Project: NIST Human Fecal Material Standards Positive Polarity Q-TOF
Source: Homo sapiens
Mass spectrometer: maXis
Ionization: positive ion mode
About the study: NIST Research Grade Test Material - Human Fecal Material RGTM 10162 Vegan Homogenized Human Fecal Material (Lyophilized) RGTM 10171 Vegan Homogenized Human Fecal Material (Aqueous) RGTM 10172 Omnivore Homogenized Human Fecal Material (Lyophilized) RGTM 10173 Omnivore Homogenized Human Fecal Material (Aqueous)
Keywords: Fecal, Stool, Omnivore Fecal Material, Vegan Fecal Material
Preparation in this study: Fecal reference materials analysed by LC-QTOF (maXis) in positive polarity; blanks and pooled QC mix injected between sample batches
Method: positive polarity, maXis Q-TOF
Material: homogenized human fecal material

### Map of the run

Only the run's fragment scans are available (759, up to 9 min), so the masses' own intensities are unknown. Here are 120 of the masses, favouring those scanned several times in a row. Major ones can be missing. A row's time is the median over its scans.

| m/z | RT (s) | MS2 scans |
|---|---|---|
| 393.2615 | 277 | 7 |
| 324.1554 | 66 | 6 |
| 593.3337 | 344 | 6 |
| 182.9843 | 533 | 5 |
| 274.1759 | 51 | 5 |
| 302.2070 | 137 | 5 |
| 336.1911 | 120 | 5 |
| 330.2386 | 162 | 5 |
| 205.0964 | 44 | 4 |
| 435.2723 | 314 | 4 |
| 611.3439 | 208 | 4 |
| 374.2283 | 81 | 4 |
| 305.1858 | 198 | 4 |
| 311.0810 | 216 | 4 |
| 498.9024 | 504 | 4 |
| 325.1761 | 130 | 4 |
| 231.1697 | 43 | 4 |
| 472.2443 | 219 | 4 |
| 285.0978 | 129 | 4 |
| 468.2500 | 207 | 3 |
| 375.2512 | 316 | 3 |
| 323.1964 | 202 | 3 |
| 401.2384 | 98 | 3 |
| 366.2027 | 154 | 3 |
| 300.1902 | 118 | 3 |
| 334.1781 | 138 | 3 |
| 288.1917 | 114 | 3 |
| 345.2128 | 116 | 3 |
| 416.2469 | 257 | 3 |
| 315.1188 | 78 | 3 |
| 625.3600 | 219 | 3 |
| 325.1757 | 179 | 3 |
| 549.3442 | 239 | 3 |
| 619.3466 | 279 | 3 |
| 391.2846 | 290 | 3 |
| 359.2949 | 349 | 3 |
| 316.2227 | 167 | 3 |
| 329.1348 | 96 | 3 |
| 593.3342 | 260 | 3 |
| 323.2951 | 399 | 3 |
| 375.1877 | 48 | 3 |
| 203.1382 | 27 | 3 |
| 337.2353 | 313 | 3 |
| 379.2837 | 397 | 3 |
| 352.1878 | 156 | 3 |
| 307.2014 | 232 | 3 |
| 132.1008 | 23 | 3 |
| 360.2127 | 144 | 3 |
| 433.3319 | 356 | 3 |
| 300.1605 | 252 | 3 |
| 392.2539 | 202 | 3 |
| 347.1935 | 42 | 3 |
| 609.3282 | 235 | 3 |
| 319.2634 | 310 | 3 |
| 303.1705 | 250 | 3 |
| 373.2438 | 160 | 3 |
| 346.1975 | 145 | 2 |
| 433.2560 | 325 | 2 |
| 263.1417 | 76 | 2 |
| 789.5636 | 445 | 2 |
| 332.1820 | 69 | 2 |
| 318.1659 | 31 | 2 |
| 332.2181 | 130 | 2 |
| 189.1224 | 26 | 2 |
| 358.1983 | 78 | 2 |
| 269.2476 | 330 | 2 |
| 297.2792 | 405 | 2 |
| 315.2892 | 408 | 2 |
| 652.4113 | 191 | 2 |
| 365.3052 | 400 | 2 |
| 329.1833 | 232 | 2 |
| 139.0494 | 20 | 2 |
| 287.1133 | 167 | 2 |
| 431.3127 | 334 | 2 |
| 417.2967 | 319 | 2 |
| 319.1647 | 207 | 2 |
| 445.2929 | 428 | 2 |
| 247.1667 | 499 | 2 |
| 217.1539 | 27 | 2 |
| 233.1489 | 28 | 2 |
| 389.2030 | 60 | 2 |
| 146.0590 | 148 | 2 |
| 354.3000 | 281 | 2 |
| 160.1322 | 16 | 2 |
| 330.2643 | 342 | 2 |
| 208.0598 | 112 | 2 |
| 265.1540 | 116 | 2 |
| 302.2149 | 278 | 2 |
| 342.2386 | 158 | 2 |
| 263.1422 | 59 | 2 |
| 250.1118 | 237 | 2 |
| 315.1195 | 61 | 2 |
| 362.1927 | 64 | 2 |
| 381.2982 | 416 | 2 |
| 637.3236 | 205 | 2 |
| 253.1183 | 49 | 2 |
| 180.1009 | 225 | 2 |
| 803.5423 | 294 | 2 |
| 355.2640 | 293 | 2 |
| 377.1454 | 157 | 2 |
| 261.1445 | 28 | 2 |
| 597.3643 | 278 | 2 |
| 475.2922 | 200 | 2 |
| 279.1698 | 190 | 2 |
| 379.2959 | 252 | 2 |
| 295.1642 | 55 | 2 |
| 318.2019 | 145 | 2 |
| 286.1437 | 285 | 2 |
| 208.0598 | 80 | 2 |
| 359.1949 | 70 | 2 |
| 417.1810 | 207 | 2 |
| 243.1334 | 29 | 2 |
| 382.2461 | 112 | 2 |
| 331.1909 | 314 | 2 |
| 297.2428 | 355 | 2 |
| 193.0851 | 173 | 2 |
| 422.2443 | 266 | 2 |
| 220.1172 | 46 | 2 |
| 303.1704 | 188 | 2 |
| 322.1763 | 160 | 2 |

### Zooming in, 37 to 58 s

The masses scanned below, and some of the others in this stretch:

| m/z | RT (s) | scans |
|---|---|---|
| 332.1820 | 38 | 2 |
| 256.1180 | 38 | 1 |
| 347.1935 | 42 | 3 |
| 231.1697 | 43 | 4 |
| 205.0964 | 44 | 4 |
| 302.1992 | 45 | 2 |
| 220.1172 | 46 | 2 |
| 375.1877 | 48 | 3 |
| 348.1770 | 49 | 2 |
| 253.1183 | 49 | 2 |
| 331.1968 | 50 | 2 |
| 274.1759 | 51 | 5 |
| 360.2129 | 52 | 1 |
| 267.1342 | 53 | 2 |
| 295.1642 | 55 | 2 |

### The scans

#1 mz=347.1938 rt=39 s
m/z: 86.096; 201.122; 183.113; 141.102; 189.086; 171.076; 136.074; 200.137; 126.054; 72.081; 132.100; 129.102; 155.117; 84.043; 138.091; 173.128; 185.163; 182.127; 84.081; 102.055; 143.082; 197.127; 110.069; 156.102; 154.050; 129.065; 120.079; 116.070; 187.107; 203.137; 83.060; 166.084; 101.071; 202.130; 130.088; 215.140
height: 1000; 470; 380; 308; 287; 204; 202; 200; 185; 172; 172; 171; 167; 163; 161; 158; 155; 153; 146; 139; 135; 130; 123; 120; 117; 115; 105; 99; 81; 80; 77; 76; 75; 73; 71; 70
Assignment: Ion formula probably C14H27N4O6+. The call may need more than this one scan.
Annotated peaks: 72.081 = C4H10N+; 83.060 = C4H7N2+; 84.043 = C4H6NO+; 84.081 = C5H10N+; 86.096 = C5H12N+; 101.071 = C4H9N2O+; 102.055 = C4H8NO2+; 116.070 = C5H10NO2+; 126.054 = C6H8NO2+; 129.065 = C5H9N2O2+; 129.102 = C6H13N2O+; 136.074 = C8H10NO+; 138.091 = C8H12NO+; 141.102 = C7H13N2O+; 154.050 = C7H8NO3+; 155.117 = C8H15N2O+; 156.102 = C8H14NO2+; 171.076 = C7H11N2O3+; 173.128 = C8H17N2O2+; 182.127 = C9H16N3O+; 183.113 = C9H15N2O2+; 185.163 = C10H21N2O+; 187.107 = C8H15N2O3+; 189.086 = C7H13N2O4+; 197.127 = C10H17N2O2+; 200.137 = C9H18N3O2+; 201.122 = C9H17N2O3+; 203.137 = C9H19N2O3+

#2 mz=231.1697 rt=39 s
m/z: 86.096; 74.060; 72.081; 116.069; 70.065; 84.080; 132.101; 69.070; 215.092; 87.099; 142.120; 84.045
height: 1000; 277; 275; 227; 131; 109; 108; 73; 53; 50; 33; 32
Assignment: Tentatively H-Ile-Val-OH, CCC(C)C(N)C(=O)NC(C(=O)O)C(C)C or a related isomer (C11H22N2O3, [M+H]+).
Annotated peaks: 69.070 = C5H9+; 70.065 = C4H8N+; 72.081 = C4H10N+; 74.060 = C3H8NO+; 84.080 = C5H10N+; 86.096 = C5H12N+; 116.069 = C5H10NO2+; 132.101 = C6H14NO2+ loss of C5H9NO
Structure candidates for C11H22N2O3 [M+H]+, most likely first: 11% H-Ile-Val-OH, CCC(C)C(N)C(=O)NC(C(=O)O)C(C)C; 9% Leucylvaline, CC(C)CC(N)C(=O)NC(C(=O)O)C(C)C; 80% not listed

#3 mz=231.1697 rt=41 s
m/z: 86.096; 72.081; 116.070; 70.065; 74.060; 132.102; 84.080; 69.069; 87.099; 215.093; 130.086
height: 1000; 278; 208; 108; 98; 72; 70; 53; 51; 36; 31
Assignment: Tentatively H-Ile-Val-OH, CCC(C)C(N)C(=O)NC(C(=O)O)C(C)C or a related isomer (C11H22N2O3, [M+H]+). Likely class: Carboxylic acids and derivatives.
Annotated peaks: 69.069 = C5H9+; 70.065 = C4H8N+; 72.081 = C4H10N+; 74.060 = C3H8NO+; 84.080 = C5H10N+; 86.096 = C5H12N+; 116.070 = C5H10NO2+; 132.102 = C6H14NO2+ loss of C5H9NO
Structure candidates for C11H22N2O3 [M+H]+, most likely first: 11% H-Ile-Val-OH, CCC(C)C(N)C(=O)NC(C(=O)O)C(C)C; 9% Leucylvaline, CC(C)CC(N)C(=O)NC(C(=O)O)C(C)C; 80% not listed

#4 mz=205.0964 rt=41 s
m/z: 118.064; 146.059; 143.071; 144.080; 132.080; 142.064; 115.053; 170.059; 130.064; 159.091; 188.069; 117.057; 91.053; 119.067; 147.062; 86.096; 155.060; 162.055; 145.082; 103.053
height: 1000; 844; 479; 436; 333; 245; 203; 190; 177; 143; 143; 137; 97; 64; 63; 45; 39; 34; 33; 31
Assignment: [M+H]+, C11H12N2O2, NC(Cc1c[nH]c2ccccc12)C(=O)O, Tryptophan [level 2]. (Indoles and derivatives).
Annotated peaks: 91.053 = C7H7+; 115.053 = C9H7+ loss of C2H6N2O2; 117.057 = C8H7N+•; 118.064 = C8H8N+ (piece *c1c[nH]c2ccccc12); 130.064 = C9H8N+ indolylmethyl (quinolinium); 132.080 = C9H10N+ (piece *Cc1c[nH]c2ccccc12); 142.064 = C10H8N+ loss of CH5NO2; 143.071 = C10H9N+•; 144.080 = C10H10N+ loss of CH3NO2; 146.059 = C9H8NO+ loss of C2H5NO; 159.091 = C10H11N2+ tryptophan immonium; 170.059 = C11H8NO+ loss of H2O + NH3; 188.069 = C11H10NO2+ loss of NH3

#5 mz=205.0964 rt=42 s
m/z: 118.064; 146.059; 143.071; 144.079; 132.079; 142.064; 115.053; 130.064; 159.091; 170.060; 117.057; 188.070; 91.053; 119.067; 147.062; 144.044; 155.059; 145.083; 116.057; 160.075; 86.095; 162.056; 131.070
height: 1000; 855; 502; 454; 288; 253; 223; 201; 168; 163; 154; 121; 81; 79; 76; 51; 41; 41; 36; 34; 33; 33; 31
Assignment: C11H12N2O2, seen as [M+H]+. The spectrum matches Tryptophan, NC(Cc1c[nH]c2ccccc12)C(=O)O (MSI level 2).
Annotated peaks: 91.053 = C7H7+; 115.053 = C9H7+ loss of C2H6N2O2; 117.057 = C8H7N+•; 118.064 = C8H8N+ (piece *c1c[nH]c2ccccc12); 130.064 = C9H8N+ indolylmethyl (quinolinium); 132.079 = C9H10N+ (piece *Cc1c[nH]c2ccccc12); 142.064 = C10H8N+ loss of CH5NO2; 143.071 = C10H9N+•; 144.079 = C10H10N+ loss of CH3NO2; 146.059 = C9H8NO+ loss of C2H5NO; 159.091 = C10H11N2+ tryptophan immonium; 170.060 = C11H8NO+ loss of H2O + NH3; 188.070 = C11H10NO2+ loss of NH3

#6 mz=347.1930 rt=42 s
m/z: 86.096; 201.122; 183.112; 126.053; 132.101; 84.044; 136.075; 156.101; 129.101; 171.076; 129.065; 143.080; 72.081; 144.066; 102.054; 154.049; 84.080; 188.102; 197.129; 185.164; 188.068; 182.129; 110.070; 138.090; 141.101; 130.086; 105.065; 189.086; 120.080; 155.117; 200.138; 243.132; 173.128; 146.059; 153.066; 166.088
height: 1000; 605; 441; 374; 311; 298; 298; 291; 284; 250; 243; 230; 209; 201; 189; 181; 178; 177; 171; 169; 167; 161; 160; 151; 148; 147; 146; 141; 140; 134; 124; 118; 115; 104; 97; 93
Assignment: Ion formula probably C14H27N4O6+.
Annotated peaks: 72.081 = C4H10N+; 84.044 = C4H6NO+; 84.080 = C5H10N+; 86.096 = C5H12N+; 102.054 = C4H8NO2+; 105.065 = C3H9N2O2+; 110.070 = C5H8N3+; 126.053 = C6H8NO2+; 129.065 = C5H9N2O2+; 129.101 = C6H13N2O+; 130.086 = C6H12NO2+; 132.101 = C6H14NO2+; 136.075 = C8H10NO+; 138.090 = C8H12NO+; 141.101 = C7H13N2O+; 143.080 = C6H11N2O2+; 144.066 = C6H10NO3+; 146.059 = C9H8NO+; 153.066 = C7H9N2O2+; 154.049 = C7H8NO3+; 155.117 = C8H15N2O+; 156.101 = C8H14NO2+; 171.076 = C7H11N2O3+; 173.128 = C8H17N2O2+; 183.112 = C9H15N2O2+; 185.164 = C10H21N2O+; 188.068 = C11H10NO2+; 188.102 = C7H14N3O3+; 189.086 = C7H13N2O4+; 200.138 = C9H18N3O2+; 201.122 = C9H17N2O3+; 243.132 = C11H19N2O4+

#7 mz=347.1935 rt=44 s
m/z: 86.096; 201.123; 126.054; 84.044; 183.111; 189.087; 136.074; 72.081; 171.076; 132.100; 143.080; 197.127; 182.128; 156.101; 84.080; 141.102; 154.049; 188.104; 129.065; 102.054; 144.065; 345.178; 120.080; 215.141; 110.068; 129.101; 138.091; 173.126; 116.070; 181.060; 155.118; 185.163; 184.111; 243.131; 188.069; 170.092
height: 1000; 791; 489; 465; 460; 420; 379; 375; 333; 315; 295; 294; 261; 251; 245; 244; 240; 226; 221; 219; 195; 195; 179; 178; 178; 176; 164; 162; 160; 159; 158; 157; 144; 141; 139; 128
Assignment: Ion formula probably C14H27N4O6+.
Annotated peaks: 72.081 = C4H10N+; 84.044 = C4H6NO+; 84.080 = C5H10N+; 86.096 = C5H12N+; 102.054 = C4H8NO2+; 116.070 = C5H10NO2+; 126.054 = C6H8NO2+; 129.065 = C5H9N2O2+; 129.101 = C6H13N2O+; 132.100 = C6H14NO2+; 138.091 = C8H12NO+; 141.102 = C7H13N2O+; 143.080 = C6H11N2O2+; 144.065 = C6H10NO3+; 154.049 = C7H8NO3+; 156.101 = C8H14NO2+; 171.076 = C7H11N2O3+; 173.126 = C8H17N2O2+; 181.060 = C8H9N2O3+; 182.128 = C9H16N3O+; 183.111 = C9H15N2O2+; 184.111 = C13H14N+; 185.163 = C10H21N2O+; 188.069 = C11H10NO2+; 189.087 = C7H13N2O4+; 197.127 = C10H17N2O2+; 201.123 = C9H17N2O3+; 215.141 = C13H17N3+•; 243.131 = C11H19N2O4+

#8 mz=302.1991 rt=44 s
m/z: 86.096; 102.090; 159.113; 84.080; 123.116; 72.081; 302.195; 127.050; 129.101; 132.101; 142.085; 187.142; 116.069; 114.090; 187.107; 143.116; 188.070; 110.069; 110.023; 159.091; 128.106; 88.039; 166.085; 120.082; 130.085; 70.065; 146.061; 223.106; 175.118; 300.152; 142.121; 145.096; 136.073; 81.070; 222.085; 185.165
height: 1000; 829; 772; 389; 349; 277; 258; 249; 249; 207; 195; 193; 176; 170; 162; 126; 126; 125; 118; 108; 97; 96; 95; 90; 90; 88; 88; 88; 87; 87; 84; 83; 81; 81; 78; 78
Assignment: Small ions: 123.116 C9H15+, 88.039 C3H6NO2+, 86.096 C5H12N+, 84.080 C5H10N+, 81.070 C6H9+, 72.081 C4H10N+, 70.065 C4H8N+. Ranked ion formulas (unconfirmed): C14H29N3O2P+, score 0.12. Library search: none.

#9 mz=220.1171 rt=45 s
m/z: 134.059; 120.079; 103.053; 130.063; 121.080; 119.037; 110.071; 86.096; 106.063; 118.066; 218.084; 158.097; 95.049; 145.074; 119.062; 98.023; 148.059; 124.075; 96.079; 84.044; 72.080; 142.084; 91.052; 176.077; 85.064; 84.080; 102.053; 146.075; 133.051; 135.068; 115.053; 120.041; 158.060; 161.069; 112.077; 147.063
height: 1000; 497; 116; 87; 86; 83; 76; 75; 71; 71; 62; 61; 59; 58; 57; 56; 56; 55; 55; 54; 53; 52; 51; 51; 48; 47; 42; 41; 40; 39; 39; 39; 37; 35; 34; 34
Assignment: Tentatively pantothenic acid, CC(C)(CO)C(O)C(=O)NCCC(=O)O or a related isomer (C9H17NO5, [M+H]+). A better scan would help confirm this.
Annotated peaks: 72.080 = C4H10N+; 84.044 = C4H6NO+; 84.080 = C5H10N+; 85.064 = C5H9O+; 86.096 = C5H12N+; 91.052 = C7H7+; 95.049 = C6H7O+; 96.079 = C6H10N+; 98.023 = C4H4NO2+; 103.053 = C8H7+; 124.075 = C7H10NO+; 134.059 = C8H8NO+; 148.059 = C5H10NO4+ loss of C4H8O
Structure candidates for C9H17NO5 [M+H]+, most likely first: 42% pantothenic acid, CC(C)(CO)C(O)C(=O)NCCC(=O)O; 58% not listed

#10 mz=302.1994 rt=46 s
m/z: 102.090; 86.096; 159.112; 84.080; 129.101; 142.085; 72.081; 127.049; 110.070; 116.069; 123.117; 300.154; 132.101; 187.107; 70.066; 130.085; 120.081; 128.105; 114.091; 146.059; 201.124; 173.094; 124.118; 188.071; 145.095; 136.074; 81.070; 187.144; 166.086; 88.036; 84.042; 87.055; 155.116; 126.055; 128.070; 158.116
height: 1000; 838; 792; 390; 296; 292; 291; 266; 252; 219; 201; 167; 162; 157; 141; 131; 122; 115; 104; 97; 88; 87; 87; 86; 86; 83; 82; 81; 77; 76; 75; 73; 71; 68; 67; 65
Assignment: Small ions: 123.117 C9H15+, 114.091 C6H12NO+, 110.070 C5H8N3+, 87.055 C3H7N2O+, 86.096 C5H12N+, 84.080 C5H10N+, 81.070 C6H9+, 72.081 C4H10N+, 70.066 C4H8N+. Ranked ion formulas (unconfirmed): C14H29N3O2P+, score 0.14. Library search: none.

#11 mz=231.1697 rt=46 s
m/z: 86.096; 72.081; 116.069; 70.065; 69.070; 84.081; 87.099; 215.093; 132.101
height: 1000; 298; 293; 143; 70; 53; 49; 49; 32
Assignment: Ion formula C11H23N2O3+; adduct and structure open. Likely class: Carboxylic acids and derivatives.
Annotated peaks: 69.070 = C5H9+; 70.065 = C4H8N+; 72.081 = C4H10N+; 84.081 = C5H10N+; 86.096 = C5H12N+; 116.069 = C5H10NO2+

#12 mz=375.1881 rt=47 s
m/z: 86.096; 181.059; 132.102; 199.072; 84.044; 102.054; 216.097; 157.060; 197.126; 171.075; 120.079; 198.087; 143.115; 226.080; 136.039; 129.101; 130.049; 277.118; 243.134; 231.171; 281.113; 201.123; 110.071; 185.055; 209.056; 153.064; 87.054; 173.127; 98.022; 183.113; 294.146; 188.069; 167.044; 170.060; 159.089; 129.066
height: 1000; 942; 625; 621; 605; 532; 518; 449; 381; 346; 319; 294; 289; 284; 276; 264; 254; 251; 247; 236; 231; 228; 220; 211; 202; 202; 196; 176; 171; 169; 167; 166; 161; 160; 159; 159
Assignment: C15H27N4O7+; most likely C15H26N4O7 as [M+H]+. No structure assigned.
Annotated peaks: 84.044 = C4H6NO+; 86.096 = C5H12N+; 87.054 = C3H7N2O+; 98.022 = C4H4NO2+; 102.054 = C4H8NO2+; 110.071 = C5H8N3+; 129.066 = C5H9N2O2+; 129.101 = C6H13N2O+; 130.049 = C5H8NO3+; 132.102 = C6H14NO2+; 136.039 = C7H6NO2+; 153.064 = C7H9N2O2+; 157.060 = C6H9N2O3+; 159.089 = C10H11N2+; 167.044 = C7H7N2O3+; 171.075 = C7H11N2O3+; 173.127 = C8H17N2O2+; 181.059 = C8H9N2O3+; 185.055 = C7H9N2O4+; 188.069 = C11H10NO2+; 197.126 = C10H17N2O2+; 199.072 = C11H9N3O+•; 201.123 = C9H17N2O3+; 216.097 = C8H14N3O4+; 226.080 = C9H12N3O4+; 231.171 = C14H21N3+•; 243.134 = C11H19N2O4+; 277.118 = C14H17N2O4+; 281.113 = C13H17N2O5+
Structure candidates for C15H26N4O7 [M+H]+, most likely first: 9% Asn-Glu-Ile, CCC(C)C(NC(=O)C(CCC(=O)O)NC(=O)C(N)CC(N)=O)C(=O)O; 6% Asn-Glu-Leu, CC(C)CC(NC(=O)C(CCC(=O)O)NC(=O)C(N)CC(N)=O)C(=O)O; 85% not listed

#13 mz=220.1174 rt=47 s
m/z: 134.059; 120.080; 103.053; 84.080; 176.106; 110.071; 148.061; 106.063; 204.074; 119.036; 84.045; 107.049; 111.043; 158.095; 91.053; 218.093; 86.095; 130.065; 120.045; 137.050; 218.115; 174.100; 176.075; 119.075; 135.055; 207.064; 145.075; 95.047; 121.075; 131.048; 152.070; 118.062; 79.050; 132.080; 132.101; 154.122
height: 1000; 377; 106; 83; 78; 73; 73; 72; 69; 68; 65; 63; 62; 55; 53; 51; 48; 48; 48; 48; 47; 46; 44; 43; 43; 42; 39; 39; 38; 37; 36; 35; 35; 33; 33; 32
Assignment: Tentatively pantothenic acid, CC(C)(CO)C(O)C(=O)NCCC(=O)O (C9H17NO5, [M+H]+). A better scan would help confirm this.
Annotated peaks: 84.080 = C5H10N+; 86.095 = C5H12N+; 91.053 = C7H7+; 103.053 = C8H7+; 107.049 = C7H7O+; 111.043 = C6H7O2+; 130.065 = C9H8N+; 134.059 = C8H8NO+
Structure candidates for C9H17NO5 [M+H]+, most likely first: 52% pantothenic acid, CC(C)(CO)C(O)C(=O)NCCC(=O)O; 48% not listed

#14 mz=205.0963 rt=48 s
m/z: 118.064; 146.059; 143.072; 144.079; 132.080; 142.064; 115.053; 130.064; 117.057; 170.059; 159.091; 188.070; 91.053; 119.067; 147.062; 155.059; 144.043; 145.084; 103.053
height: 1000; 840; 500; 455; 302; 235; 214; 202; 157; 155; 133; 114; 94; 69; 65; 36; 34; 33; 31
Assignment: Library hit: Tryptophan; C11H12N2O2; [M+H]+; c1[nH]c2ccccc2c1CC(N)C(=O)O.
Annotated peaks: 91.053 = C7H7+; 115.053 = C9H7+ loss of C2H6N2O2; 117.057 = C8H7N+•; 118.064 = C8H8N+ (piece *c1c[nH]c2ccccc12); 130.064 = C9H8N+ indolylmethyl (quinolinium); 132.080 = C9H10N+ (piece *Cc1c[nH]c2ccccc12); 142.064 = C10H8N+ loss of CH5NO2; 143.072 = C10H9N+•; 144.079 = C10H10N+ loss of CH3NO2; 146.059 = C9H8NO+ loss of C2H5NO; 159.091 = C10H11N2+ tryptophan immonium; 170.059 = C11H8NO+ loss of H2O + NH3; 188.070 = C11H10NO2+ loss of NH3

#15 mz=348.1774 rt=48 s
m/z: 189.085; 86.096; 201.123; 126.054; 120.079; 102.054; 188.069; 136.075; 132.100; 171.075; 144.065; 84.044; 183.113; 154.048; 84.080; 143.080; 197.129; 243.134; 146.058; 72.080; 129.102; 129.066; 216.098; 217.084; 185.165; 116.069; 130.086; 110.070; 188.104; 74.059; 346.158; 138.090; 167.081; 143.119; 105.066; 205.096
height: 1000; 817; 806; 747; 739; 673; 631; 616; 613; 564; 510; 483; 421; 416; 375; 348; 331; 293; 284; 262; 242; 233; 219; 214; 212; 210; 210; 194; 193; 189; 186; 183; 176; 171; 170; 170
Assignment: C14H26N3O7+; most likely C14H25N3O7 as [M+H]+. No structure assigned.
Annotated peaks: 72.080 = C4H10N+; 74.059 = C3H8NO+; 84.044 = C4H6NO+; 84.080 = C5H10N+; 86.096 = C5H12N+; 102.054 = C4H8NO2+; 105.066 = C3H9N2O2+; 110.070 = C5H8N3+; 116.069 = C5H10NO2+; 126.054 = C6H8NO2+; 129.102 = C6H13N2O+; 130.086 = C6H12NO2+; 132.100 = C6H14NO2+; 136.075 = C8H10NO+; 138.090 = C8H12NO+; 143.080 = C6H11N2O2+; 144.065 = C6H10NO3+; 146.058 = C9H8NO+; 154.048 = C7H8NO3+; 167.081 = C8H11N2O2+; 171.075 = C7H11N2O3+; 185.165 = C10H21N2O+; 188.069 = C11H10NO2+; 189.085 = C7H13N2O4+; 201.123 = C9H17N2O3+; 205.096 = C11H13N2O2+; 217.084 = C13H13O3+; 243.134 = C11H19N2O4+
Structure candidates for C14H25N3O7 [M+H]+, most likely first: 15% Ser-Glu-Ile, CCC(C)C(NC(=O)C(CCC(=O)O)NC(=O)C(N)CO)C(=O)O; 7% Ser-Glu-Leu, CC(C)CC(NC(=O)C(CCC(=O)O)NC(=O)C(N)CO)C(=O)O; 78% not listed

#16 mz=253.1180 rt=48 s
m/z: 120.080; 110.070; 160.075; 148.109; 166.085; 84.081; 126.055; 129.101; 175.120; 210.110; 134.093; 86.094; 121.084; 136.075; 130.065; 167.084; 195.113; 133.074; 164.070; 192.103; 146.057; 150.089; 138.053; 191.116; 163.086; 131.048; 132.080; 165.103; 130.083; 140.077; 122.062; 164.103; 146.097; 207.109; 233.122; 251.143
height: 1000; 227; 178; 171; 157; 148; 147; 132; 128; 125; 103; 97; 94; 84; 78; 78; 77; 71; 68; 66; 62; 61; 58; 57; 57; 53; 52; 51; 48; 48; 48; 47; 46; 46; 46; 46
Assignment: Tentatively Ser-phe, NC(CO)C(=O)NC(Cc1ccccc1)C(=O)O or a related isomer (C12H16N2O4, [M+H]+).
Annotated peaks: 84.081 = C5H10N+; 126.055 = C6H8NO2+; 129.101 = C6H13N2O+; 130.065 = C9H8N+; 131.048 = C9H7O+; 132.080 = C9H10N+; 133.074 = C8H9N2+; 136.075 = C8H10NO+; 138.053 = C7H8NO2+; 150.089 = C9H12NO+; 160.075 = C10H10NO+ loss of C2H7NO3; 163.086 = C9H11N2O+ loss of C3H6O3; 164.070 = C9H10NO2+ loss of C3H7NO2; 166.085 = C9H12NO2+ loss of C3H5NO2; 191.116 = C11H15N2O+ loss of CH2O3; 210.110 = C11H16NO3+ loss of HNCO

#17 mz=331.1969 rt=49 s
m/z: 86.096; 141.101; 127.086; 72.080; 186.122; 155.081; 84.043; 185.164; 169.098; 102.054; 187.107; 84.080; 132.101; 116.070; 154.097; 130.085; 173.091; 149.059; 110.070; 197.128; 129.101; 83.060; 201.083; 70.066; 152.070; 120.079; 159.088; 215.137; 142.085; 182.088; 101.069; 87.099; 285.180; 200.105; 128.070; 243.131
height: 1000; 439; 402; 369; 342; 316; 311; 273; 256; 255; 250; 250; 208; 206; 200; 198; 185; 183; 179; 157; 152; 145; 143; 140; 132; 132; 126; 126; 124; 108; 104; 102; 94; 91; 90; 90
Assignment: C14H27N4O5+; most likely C14H26N4O5 as [M+H]+. No structure assigned.
Annotated peaks: 72.080 = C4H10N+; 83.060 = C4H7N2+; 84.043 = C4H6NO+; 84.080 = C5H10N+; 86.096 = C5H12N+; 101.069 = C4H9N2O+; 102.054 = C4H8NO2+; 110.070 = C5H8N3+; 116.070 = C5H10NO2+; 127.086 = C6H11N2O+; 128.070 = C6H10NO2+; 129.101 = C6H13N2O+; 130.085 = C6H12NO2+; 132.101 = C6H14NO2+; 141.101 = C7H13N2O+; 142.085 = C7H12NO2+; 149.059 = C9H9O2+; 152.070 = C8H10NO2+; 154.097 = C7H12N3O+; 155.081 = C7H11N2O2+; 173.091 = C7H13N2O3+; 185.164 = C10H21N2O+; 186.122 = C8H16N3O2+; 187.107 = C8H15N2O3+; 197.128 = C10H17N2O2+; 200.105 = C13H14NO+; 215.137 = C10H19N2O3+; 243.131 = C11H19N2O4+ loss of C3H8N2O

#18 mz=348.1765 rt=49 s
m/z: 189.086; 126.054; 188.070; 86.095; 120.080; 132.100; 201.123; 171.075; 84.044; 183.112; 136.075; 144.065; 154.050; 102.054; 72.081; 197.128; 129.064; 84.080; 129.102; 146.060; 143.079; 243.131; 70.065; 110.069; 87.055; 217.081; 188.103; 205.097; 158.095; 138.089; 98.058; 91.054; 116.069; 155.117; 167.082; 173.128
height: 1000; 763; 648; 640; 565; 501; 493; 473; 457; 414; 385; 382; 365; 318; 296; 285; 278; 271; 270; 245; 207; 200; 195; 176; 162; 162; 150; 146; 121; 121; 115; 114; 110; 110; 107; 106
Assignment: C14H26N3O7+; most likely C14H25N3O7 as [M+H]+. No structure assigned.
Annotated peaks: 70.065 = C4H8N+; 72.081 = C4H10N+; 84.044 = C4H6NO+; 84.080 = C5H10N+; 86.095 = C5H12N+; 87.055 = C3H7N2O+; 91.054 = C7H7+; 98.058 = C5H8NO+; 102.054 = C4H8NO2+; 126.054 = C6H8NO2+; 129.102 = C6H13N2O+; 132.100 = C6H14NO2+; 136.075 = C8H10NO+; 144.065 = C6H10NO3+; 146.060 = C9H8NO+; 154.050 = C7H8NO3+; 155.117 = C8H15N2O+; 158.095 = C11H12N+; 171.075 = C7H11N2O3+; 173.128 = C8H17N2O2+; 183.112 = C9H15N2O2+; 188.070 = C11H10NO2+; 189.086 = C7H13N2O4+; 197.128 = C10H17N2O2+; 201.123 = C9H17N2O3+; 205.097 = C11H13N2O2+; 217.081 = C8H13N2O5+; 243.131 = C11H19N2O4+
Structure candidates for C14H25N3O7 [M+H]+, most likely first: 15% Ser-Glu-Ile, CCC(C)C(NC(=O)C(CCC(=O)O)NC(=O)C(N)CO)C(=O)O; 7% Ser-Glu-Leu, CC(C)CC(NC(=O)C(CCC(=O)O)NC(=O)C(N)CO)C(=O)O; 78% not listed

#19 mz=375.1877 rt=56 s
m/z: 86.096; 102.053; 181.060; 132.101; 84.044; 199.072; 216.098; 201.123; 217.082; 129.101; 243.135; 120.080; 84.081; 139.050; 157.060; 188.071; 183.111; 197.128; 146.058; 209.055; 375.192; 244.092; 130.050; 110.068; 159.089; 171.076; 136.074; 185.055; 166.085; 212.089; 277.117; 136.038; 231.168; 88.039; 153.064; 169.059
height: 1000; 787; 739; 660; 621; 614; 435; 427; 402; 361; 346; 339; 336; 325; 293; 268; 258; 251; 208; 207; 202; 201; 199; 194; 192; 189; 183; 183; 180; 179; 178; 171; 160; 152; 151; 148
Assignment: C15H27N4O7+; most likely C15H26N4O7 as [M+H]+. No structure assigned.
Annotated peaks: 84.044 = C4H6NO+; 84.081 = C5H10N+; 86.096 = C5H12N+; 88.039 = C3H6NO2+; 102.053 = C4H8NO2+; 129.101 = C6H13N2O+; 130.050 = C5H8NO3+; 132.101 = C6H14NO2+; 136.038 = C7H6NO2+; 139.050 = C6H7N2O2+; 153.064 = C7H9N2O2+; 157.060 = C6H9N2O3+; 159.089 = C10H11N2+; 166.085 = C9H12NO2+; 169.059 = C7H9N2O3+; 171.076 = C7H11N2O3+; 181.060 = C8H9N2O3+; 183.111 = C9H15N2O2+; 185.055 = C7H9N2O4+; 197.128 = C10H17N2O2+; 199.072 = C11H9N3O+•; 201.123 = C9H17N2O3+; 212.089 = C10H14NO4+; 231.168 = C11H23N2O3+; 243.135 = C14H17N3O+•; 277.117 = C14H17N2O4+
Structure candidates for C15H26N4O7 [M+H]+, most likely first: 8% Glu-Asn-Leu, CC(C)CC(NC(=O)C(CC(N)=O)NC(=O)C(N)CCC(=O)O)C(=O)O; 7% Asn-Glu-Ile, CCC(C)C(NC(=O)C(CCC(=O)O)NC(=O)C(N)CC(N)=O)C(=O)O; 85% not listed

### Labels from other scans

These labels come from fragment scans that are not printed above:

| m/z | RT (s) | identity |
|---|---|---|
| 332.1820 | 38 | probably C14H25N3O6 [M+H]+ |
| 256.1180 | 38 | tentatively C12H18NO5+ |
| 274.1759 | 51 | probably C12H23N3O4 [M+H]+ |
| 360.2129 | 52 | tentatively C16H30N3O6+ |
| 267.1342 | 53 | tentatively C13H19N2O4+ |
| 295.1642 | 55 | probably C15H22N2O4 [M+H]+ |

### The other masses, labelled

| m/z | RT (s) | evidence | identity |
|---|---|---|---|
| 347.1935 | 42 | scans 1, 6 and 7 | tentatively C14H27N4O6+ |
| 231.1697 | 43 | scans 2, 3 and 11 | tentatively H-Ile-Val-OH or an isomer, C11H22N2O3 [M+H]+ |
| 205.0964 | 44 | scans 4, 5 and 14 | putatively Tryptophan, C11H12N2O2 [M+H]+ |
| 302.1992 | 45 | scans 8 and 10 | unassigned |
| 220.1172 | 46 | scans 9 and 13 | tentatively pantothenic acid or an isomer, C9H17NO5 [M+H]+ |
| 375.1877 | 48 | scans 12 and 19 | probably C15H26N4O7 [M+H]+ |
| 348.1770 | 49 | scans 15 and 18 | probably C14H25N3O7 [M+H]+ |
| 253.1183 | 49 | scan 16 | tentatively Ser-phe or an isomer, C12H16N2O4 [M+H]+ |
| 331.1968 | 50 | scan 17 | probably C14H26N4O5 [M+H]+ |